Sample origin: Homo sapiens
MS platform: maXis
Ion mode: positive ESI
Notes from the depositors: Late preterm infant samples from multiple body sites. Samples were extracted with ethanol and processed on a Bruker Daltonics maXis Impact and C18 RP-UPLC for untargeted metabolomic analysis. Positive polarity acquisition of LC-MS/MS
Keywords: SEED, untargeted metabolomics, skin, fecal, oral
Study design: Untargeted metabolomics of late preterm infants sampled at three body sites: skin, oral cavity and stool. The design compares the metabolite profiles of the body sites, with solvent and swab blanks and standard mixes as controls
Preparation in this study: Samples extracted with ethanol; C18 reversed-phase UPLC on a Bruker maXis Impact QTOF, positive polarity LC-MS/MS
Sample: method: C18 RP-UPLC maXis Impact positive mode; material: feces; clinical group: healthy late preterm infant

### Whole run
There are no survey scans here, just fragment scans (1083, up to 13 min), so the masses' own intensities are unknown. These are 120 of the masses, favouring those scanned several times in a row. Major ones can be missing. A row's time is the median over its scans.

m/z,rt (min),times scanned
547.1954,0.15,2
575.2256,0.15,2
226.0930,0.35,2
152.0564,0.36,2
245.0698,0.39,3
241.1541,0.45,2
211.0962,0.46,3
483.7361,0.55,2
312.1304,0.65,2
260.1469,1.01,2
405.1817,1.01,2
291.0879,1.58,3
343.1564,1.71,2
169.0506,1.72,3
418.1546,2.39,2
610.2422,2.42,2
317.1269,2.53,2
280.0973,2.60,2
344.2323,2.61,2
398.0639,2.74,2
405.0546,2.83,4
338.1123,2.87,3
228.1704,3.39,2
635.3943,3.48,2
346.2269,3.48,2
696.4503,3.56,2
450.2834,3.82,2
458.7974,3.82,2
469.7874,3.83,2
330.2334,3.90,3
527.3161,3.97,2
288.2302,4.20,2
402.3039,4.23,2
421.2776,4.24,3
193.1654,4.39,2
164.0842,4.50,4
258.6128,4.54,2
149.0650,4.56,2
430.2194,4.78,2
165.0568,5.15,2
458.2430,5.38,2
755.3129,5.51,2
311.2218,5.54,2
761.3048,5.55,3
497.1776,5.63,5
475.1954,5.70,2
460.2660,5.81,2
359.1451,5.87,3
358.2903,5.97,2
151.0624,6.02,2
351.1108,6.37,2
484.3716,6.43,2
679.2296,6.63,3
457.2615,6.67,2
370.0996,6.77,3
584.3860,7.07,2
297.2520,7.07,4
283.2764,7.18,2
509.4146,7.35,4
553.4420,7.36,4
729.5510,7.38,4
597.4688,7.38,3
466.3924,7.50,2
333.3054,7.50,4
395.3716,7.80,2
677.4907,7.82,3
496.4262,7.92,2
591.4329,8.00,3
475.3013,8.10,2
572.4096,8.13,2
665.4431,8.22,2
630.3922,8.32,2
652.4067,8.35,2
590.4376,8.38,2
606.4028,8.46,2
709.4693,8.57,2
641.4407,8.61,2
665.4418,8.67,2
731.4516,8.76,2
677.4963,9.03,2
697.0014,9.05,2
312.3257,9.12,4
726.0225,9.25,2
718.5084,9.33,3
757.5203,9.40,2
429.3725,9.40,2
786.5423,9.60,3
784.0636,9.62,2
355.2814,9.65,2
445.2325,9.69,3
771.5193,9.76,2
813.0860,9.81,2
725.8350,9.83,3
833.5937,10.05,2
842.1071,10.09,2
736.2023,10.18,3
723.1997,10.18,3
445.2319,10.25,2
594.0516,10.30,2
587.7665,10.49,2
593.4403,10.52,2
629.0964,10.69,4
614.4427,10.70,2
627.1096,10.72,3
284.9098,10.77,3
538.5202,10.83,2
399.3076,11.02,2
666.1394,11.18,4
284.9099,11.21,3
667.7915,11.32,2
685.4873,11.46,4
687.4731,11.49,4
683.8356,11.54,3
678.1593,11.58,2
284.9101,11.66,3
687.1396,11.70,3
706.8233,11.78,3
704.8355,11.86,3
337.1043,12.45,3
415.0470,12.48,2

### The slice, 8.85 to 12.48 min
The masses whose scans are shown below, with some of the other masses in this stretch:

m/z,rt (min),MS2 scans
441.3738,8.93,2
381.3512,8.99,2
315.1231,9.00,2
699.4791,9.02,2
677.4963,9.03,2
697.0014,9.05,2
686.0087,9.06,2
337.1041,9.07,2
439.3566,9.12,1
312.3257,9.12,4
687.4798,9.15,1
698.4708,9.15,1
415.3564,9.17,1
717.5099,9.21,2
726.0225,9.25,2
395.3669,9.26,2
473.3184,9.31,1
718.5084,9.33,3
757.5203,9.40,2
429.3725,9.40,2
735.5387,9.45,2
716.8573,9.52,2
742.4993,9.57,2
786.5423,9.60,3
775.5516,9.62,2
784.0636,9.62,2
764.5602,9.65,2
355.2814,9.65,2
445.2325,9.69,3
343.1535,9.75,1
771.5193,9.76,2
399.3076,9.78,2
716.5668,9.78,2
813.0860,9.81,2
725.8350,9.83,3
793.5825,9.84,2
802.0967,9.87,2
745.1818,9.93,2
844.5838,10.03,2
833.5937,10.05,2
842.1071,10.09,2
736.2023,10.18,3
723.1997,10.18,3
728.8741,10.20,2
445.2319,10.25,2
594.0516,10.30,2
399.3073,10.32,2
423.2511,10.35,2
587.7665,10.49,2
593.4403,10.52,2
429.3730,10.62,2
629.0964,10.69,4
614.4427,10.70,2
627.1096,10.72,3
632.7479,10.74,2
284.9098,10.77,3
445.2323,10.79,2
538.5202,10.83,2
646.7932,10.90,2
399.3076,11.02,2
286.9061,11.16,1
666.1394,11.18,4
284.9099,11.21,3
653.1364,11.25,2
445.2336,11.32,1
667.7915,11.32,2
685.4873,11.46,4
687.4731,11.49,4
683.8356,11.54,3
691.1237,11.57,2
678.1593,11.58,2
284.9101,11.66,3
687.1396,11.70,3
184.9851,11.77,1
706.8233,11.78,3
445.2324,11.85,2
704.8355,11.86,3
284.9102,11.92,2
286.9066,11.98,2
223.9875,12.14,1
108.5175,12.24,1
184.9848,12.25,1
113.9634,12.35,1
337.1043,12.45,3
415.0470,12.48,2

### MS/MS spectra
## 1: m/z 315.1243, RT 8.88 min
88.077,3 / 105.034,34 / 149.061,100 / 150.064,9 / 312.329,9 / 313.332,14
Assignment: [M+H]+ of C18H18O5; probably Diethylene glycol dibenzoate, O=C(OCCOCCOC(=O)c1ccccc1)c1ccccc1 or a near isomer.
Candidates for C18H18O5 [M+H]+, with the chance of each:
Diethylene glycol dibenzoate, O=C(OCCOCCOC(=O)c1ccccc1)c1ccccc1: 0.42
something else: 0.58
Peak assignments:
149.061 C9H9O2+
105.034 C7H5O+

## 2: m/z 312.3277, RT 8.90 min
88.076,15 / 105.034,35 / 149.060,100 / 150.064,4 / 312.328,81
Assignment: The ion is C20H42NO+. A better scan would help confirm this.

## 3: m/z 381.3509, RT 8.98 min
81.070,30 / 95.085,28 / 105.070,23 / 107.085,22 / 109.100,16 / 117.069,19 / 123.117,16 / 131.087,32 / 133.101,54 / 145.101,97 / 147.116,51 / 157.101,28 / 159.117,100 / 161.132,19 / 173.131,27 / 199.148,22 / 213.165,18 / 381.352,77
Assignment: The ion is C28H45+.
Peak assignments:
381.352 precursor
213.165 C16H21+
199.148 C15H19+
161.132 C12H17+
159.117 C12H15+
157.101 C12H13+
147.116 C11H15+
145.101 C11H13+
133.101 C10H13+
131.087 C10H11+
123.117 C9H15+
117.069 C9H9+
109.100 C8H13+
107.085 C8H11+
105.070 C8H9+
95.085 C7H11+
81.070 C6H9+

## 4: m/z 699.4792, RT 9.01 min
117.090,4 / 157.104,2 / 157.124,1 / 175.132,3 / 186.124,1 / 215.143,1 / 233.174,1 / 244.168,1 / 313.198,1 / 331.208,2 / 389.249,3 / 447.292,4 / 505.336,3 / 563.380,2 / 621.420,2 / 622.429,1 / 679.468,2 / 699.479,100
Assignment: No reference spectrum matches. Formula: undetermined.

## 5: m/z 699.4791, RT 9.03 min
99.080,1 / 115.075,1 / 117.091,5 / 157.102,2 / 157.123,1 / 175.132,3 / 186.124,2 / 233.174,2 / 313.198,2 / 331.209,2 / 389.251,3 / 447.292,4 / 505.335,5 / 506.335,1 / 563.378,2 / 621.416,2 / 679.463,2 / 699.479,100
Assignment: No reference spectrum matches. Formula candidates: C35H72O11P+ 0.13. Fragments with one fitting formula: 157.123 C9H17O2+, 157.102 C12H13+.

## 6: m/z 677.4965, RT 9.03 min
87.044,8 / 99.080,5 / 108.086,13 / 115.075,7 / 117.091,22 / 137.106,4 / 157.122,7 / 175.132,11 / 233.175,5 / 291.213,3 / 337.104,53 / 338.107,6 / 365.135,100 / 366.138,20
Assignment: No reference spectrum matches. Formula candidates: C38H70NaO8+ 0.18. Fragments with one fitting formula: 87.044 C4H7O2+.

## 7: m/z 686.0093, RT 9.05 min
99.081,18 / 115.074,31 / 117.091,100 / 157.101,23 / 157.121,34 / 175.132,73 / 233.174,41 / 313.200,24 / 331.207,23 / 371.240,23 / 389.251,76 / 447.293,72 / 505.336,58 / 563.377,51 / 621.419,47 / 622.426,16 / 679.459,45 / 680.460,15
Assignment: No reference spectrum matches. Formula: undetermined. Fragments with one fitting formula: 157.101 C12H13+.

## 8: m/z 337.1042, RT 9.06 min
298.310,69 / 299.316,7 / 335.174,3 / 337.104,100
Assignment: Comes out with scan 1, and the two masses fit one molecule, C18H18O5, as [M+H]+ there and [M+Na]+ here. The ion is then C18H18NaO5+.

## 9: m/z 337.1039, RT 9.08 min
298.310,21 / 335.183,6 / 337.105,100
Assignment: This mass peaks at the same time as that of scan 1, and together they fit one molecule, C18H18O5, as [M+H]+ there and [M+Na]+ here. The ion is then C18H18NaO5+.

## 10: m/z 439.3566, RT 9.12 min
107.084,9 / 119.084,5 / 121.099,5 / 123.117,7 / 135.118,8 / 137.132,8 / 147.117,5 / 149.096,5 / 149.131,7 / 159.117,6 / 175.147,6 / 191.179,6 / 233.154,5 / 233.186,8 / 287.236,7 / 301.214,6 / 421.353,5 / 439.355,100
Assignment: The ion is C30H47O2+. A better scan would help confirm this.
Peak assignments:
439.355 precursor
301.214 C20H29O2+
287.236 C20H31O+
233.154 C15H21O2+
191.179 C14H23+
175.147 C13H19+
159.117 C12H15+
149.131 C11H17+
149.096 C10H13O+
147.117 C11H15+
137.132 C10H17+
135.118 C10H15+
123.117 C9H15+
119.084 C9H11+

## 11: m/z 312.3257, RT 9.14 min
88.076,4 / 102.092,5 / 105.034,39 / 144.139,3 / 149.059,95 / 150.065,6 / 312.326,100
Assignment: The ion is C20H42NO+.

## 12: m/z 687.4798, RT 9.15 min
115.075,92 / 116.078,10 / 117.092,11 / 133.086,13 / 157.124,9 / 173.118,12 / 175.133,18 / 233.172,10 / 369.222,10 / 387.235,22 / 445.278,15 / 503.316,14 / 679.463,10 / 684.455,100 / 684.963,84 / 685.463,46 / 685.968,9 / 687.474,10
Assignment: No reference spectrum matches. Formula: undetermined.

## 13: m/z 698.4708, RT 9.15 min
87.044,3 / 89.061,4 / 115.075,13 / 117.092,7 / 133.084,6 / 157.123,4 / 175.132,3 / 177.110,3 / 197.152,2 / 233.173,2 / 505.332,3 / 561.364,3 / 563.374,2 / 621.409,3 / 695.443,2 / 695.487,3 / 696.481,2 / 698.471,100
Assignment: C38H69NO8P+; most likely C38H68NO8P as [M+H]+. No structure assigned. A better scan would help confirm this.
Peak assignments:
698.471 precursor
233.173 C12H25O4+
175.132 C9H19O3+
157.123 C9H17O2+
117.092 C6H13O2+
115.075 C6H11O2+
87.044 C4H7O2+

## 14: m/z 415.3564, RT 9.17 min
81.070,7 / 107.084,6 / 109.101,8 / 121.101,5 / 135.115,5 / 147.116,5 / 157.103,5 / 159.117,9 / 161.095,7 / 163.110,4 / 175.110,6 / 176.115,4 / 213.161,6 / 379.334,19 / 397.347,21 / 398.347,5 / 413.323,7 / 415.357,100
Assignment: C28H47O2+; most likely C28H46O2 as [M+H]+. No structure assigned.
Candidates for C28H46O2 [M+H]+, with the chance of each:
CC(C)C(C)CCC(C)C1CCC2C3C(C=O)=C4CC(O)CCC4(C)C3CCC12C: 0.09
CCC(CCCC1CCC2C3C(=O)C=C4CC(O)CCC4(C)C3CCC12C)C(C)C: 0.04
7-Ketocampesterol, CC(C)C(C)CCC(C)C1CCC2C3C(=O)C=C4CC(O)CCC4(C)C3CCC12C: 0.04
something else: 0.83
Peak assignments:
415.357 precursor
397.347 C28H45O+
379.334 C28H43+
175.110 C12H15O+
161.095 C11H13O+
159.117 C12H15+
147.116 C11H15+
121.101 C9H13+
109.101 C8H13+
107.084 C8H11+
81.070 C6H9+

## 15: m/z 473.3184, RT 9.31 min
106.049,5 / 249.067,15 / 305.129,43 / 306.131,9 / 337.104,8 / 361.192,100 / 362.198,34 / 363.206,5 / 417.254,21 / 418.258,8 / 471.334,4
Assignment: C29H46O3P+; most likely C29H45O3P as [M+H]+. No structure assigned.
Candidates for C29H45O3P [M+H]+, with the chance of each:
CC(C)(C)c1ccc(OP(C)(=O)Oc2ccc(C(C)(C)C)cc2C(C)(C)C)c(C(C)(C)C)c1: 0.25
bis(2,4-ditert-butylphenyl) methyl phosphite, COP(Oc1ccc(C(C)(C)C)cc1C(C)(C)C)Oc1ccc(C(C)(C)C)cc1C(C)(C)C: 0.14
Cc1cc(C(C)(C)C)c(OP(O)Oc2ccc(C(C)(C)C)cc2C(C)(C)C)c(C(C)(C)C)c1: 0.11
something else: 0.50
Peak assignments:
417.254 C25H38O3P+
363.206 C21H32O3P+
361.192 C21H30O3P+
305.129 C17H22O3P+
249.067 C13H14O3P+

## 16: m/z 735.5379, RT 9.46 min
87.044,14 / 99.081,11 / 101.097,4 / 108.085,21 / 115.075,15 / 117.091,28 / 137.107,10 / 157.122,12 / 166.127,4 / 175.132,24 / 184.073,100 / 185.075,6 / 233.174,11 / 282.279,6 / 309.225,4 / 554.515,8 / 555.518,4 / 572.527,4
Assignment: The ion is C42H76N2O6P+.
Peak assignments:
282.279 C18H36NO+
184.073 C5H15NO4P+
175.132 C9H19O3+
157.122 C9H17O2+
137.107 C8H13N2+
117.091 C6H13O2+
115.075 C6H11O2+
99.081 C6H11O+
87.044 C4H7O2+

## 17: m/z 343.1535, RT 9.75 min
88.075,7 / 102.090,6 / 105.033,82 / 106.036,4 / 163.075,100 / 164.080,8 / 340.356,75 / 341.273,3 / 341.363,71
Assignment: Di(propylene glycol) dibenzoate, CC(COCC(C)OC(=O)c1ccccc1)OC(=O)c1ccccc1 or a close isomer (C20H22O5, [M+H]+). Class: Benzene and substituted derivatives.
Candidates for C20H22O5 [M+H]+, with the chance of each:
Di(propylene glycol) dibenzoate, CC(COCC(C)OC(=O)c1ccccc1)OC(=O)c1ccccc1: 0.49
2-(2-benzoyloxypropoxy)propyl benzoate, CC(COC(=O)c1ccccc1)OCC(C)OC(=O)c1ccccc1: 0.14
2-(1-benzoyloxypropan-2-yloxy)propyl benzoate, CC(COC(=O)c1ccccc1)OC(C)COC(=O)c1ccccc1: 0.07
3-(3-benzoyloxypropoxy)propyl benzoate, O=C(OCCCOCCCOC(=O)c1ccccc1)c1ccccc1: 0.06
something else: 0.24
Peak assignments:
163.075 C10H11O2+
105.033 C7H5O+

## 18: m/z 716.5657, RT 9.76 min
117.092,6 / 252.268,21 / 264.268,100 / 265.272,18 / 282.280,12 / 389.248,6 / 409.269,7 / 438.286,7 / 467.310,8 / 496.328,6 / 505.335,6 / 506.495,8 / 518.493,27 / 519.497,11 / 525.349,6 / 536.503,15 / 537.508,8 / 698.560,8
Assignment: C40H78NO9+; most likely C40H77NO9 as [M+H]+. No structure assigned.
Peak assignments:
698.560 C40H76NO8+
536.503 C34H66NO3+
518.493 C34H64NO2+
506.495 C33H64NO2+
505.335 C26H49O9+
389.248 C27H33O2+
282.280 C18H36NO+
264.268 C18H34N+
252.268 C17H34N+
117.092 C6H13O2+

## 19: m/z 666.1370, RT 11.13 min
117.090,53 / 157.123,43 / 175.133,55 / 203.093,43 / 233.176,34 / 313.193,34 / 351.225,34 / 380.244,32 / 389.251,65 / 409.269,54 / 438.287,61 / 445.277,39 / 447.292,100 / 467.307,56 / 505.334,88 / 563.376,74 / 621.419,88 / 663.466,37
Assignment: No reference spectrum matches. Formula: undetermined. Fragments with one fitting formula: 157.123 C9H17O2+.

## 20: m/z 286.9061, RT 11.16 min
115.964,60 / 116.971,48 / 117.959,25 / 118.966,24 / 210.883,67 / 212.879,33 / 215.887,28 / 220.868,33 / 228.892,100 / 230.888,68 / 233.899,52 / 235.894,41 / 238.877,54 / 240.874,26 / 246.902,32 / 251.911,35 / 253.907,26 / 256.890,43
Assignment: Likely inorganic or metal-containing ion.

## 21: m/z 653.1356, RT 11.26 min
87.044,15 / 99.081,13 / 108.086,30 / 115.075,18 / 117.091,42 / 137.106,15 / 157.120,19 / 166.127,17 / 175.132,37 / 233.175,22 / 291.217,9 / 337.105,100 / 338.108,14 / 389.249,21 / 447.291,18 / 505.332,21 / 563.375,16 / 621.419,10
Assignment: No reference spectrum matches. Formula: undetermined. Fragments with one fitting formula: 99.081 C6H11O+, 87.044 C4H7O2+.

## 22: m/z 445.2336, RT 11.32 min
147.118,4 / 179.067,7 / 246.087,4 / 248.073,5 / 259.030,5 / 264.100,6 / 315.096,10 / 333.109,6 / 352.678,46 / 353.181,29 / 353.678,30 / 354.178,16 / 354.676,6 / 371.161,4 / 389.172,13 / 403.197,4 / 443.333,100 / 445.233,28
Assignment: Best ion formula, uncertain: C20H39NaO7P+. A better scan would help confirm this. Some main peaks are unassigned, so the spectrum may be mixed.

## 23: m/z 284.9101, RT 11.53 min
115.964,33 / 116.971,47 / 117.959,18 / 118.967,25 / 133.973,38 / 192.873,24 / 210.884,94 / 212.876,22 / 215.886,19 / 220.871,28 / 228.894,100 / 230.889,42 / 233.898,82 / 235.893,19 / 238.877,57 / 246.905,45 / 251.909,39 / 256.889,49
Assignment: Likely inorganic or metal-containing ion.

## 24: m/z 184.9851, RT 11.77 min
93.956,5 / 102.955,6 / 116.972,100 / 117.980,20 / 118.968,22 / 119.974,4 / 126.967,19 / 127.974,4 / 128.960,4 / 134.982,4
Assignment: Likely inorganic or metal-containing ion.

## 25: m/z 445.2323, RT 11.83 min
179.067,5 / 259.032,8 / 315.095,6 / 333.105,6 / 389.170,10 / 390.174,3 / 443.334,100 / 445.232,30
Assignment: Best ion formula, uncertain: C20H39NaO7P+. Some main peaks are unassigned, so the spectrum may be mixed.

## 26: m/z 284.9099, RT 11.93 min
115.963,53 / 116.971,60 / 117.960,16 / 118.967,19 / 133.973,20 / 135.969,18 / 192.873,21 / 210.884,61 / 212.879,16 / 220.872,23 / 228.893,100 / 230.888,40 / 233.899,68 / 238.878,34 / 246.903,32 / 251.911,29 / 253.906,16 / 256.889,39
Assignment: Likely inorganic or metal-containing ion.

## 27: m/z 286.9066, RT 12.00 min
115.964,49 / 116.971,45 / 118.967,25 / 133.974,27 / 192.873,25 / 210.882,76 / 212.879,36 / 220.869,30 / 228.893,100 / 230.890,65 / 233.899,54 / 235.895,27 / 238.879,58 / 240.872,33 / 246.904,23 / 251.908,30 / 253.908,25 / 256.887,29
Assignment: Likely inorganic or metal-containing ion.

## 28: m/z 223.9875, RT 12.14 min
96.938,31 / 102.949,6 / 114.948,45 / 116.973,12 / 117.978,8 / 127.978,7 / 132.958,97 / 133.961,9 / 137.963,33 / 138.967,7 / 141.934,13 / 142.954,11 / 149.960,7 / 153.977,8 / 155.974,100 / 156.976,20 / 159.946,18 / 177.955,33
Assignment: Likely inorganic or metal-containing ion.

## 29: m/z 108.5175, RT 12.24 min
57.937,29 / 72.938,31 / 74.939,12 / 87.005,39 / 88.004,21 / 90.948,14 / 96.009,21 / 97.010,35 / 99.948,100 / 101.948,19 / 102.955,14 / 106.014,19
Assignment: Likely inorganic or metal-containing ion. A better scan would help confirm this.

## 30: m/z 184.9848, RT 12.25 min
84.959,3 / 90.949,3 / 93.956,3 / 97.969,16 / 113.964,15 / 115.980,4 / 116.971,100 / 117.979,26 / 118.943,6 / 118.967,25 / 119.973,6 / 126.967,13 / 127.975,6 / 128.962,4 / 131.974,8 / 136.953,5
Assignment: Likely inorganic or metal-containing ion.

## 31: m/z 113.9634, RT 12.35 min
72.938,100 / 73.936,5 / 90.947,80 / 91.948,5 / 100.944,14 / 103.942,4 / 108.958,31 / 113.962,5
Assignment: Likely inorganic or metal-containing ion.

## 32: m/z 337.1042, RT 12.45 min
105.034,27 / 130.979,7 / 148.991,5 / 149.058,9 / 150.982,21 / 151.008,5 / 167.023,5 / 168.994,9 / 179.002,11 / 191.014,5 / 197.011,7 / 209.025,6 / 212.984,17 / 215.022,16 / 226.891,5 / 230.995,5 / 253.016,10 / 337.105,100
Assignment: Best ion formula, uncertain: C18H18NaO5+. A better scan would help confirm this.

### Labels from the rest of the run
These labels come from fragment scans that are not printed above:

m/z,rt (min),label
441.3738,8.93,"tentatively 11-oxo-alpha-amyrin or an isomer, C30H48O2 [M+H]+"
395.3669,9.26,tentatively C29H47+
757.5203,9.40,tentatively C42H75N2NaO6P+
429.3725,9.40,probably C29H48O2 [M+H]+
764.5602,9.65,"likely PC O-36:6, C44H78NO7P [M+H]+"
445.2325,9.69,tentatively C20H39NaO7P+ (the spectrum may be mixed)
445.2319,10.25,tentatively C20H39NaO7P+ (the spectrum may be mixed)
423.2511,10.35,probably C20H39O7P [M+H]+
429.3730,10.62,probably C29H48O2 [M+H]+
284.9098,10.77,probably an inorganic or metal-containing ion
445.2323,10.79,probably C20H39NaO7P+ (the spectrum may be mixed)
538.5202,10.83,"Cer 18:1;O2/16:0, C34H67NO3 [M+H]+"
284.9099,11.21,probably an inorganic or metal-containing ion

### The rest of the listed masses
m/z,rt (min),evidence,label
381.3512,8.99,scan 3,C28H45+
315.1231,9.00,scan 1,"likely Diethylene glycol dibenzoate or an isomer, C18H18O5 [M+H]+, usually a lab contaminant"
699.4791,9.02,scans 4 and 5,unlabelled
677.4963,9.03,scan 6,unlabelled
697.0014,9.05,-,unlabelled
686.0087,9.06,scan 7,unlabelled
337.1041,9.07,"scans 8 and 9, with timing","probably [M+Na]+ of the molecule that gives 315.1231 (likely Diethylene glycol dibenzoate or an isomer), usually a lab contaminant"
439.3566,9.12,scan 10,probably C30H47O2+
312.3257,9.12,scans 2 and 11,probably C20H42NO+
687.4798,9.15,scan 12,unlabelled
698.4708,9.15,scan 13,probably C38H68NO8P [M+H]+
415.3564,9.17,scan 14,probably C28H46O2 [M+H]+
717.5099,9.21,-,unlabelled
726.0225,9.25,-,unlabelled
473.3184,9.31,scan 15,probably C29H45O3P [M+H]+
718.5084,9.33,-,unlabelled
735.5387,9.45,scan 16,C42H76N2O6P+
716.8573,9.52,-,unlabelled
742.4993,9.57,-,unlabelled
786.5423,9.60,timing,probably [M+Na]+ of the molecule that gives 764.5602 (likely PC O-36:6)
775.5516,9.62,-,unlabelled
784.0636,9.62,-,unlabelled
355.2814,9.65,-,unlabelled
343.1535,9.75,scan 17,"Di(propylene glycol) dibenzoate or an isomer, C20H22O5 [M+H]+, usually a lab contaminant"
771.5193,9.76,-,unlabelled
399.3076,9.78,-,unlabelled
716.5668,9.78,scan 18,probably C40H77NO9 [M+H]+
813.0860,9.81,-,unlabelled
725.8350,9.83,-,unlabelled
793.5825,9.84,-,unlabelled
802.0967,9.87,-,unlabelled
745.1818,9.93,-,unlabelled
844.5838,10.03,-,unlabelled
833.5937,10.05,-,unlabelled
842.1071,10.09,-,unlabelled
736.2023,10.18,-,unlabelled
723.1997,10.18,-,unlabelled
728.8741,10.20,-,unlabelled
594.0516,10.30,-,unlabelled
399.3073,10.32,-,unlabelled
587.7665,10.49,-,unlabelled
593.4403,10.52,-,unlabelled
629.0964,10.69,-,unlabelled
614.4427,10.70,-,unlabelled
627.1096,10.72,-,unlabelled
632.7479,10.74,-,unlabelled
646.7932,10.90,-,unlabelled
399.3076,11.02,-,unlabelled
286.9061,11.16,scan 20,probably an inorganic or metal-containing ion
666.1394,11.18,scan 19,unlabelled
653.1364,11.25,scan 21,unlabelled
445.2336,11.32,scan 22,tentatively C20H39NaO7P+ (the spectrum may be mixed)
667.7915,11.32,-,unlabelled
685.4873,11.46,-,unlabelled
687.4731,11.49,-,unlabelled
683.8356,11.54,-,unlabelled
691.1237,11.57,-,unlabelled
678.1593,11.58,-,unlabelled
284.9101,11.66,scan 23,probably an inorganic or metal-containing ion
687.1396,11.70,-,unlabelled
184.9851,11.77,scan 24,probably an inorganic or metal-containing ion
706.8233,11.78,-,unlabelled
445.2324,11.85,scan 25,tentatively C20H39NaO7P+ (the spectrum may be mixed)
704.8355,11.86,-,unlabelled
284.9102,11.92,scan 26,probably an inorganic or metal-containing ion
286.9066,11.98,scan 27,probably an inorganic or metal-containing ion
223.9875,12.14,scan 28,probably an inorganic or metal-containing ion
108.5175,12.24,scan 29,probably an inorganic or metal-containing ion
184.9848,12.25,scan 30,probably an inorganic or metal-containing ion
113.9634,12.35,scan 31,probably an inorganic or metal-containing ion
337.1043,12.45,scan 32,tentatively C18H18NaO5+
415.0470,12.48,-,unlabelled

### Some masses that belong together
- At 9.00 min, 2 masses probably come from one molecule, likely Diethylene glycol dibenzoate or an isomer (C18H18O5), usually a lab contaminant: 315.1231 [M+H]+ and 337.1041 [M+Na]+.
- At 9.65 min, 2 masses probably come from one molecule, likely PC O-36:6 (C44H78NO7P): 764.5602 [M+H]+ and 786.5423 [M+Na]+.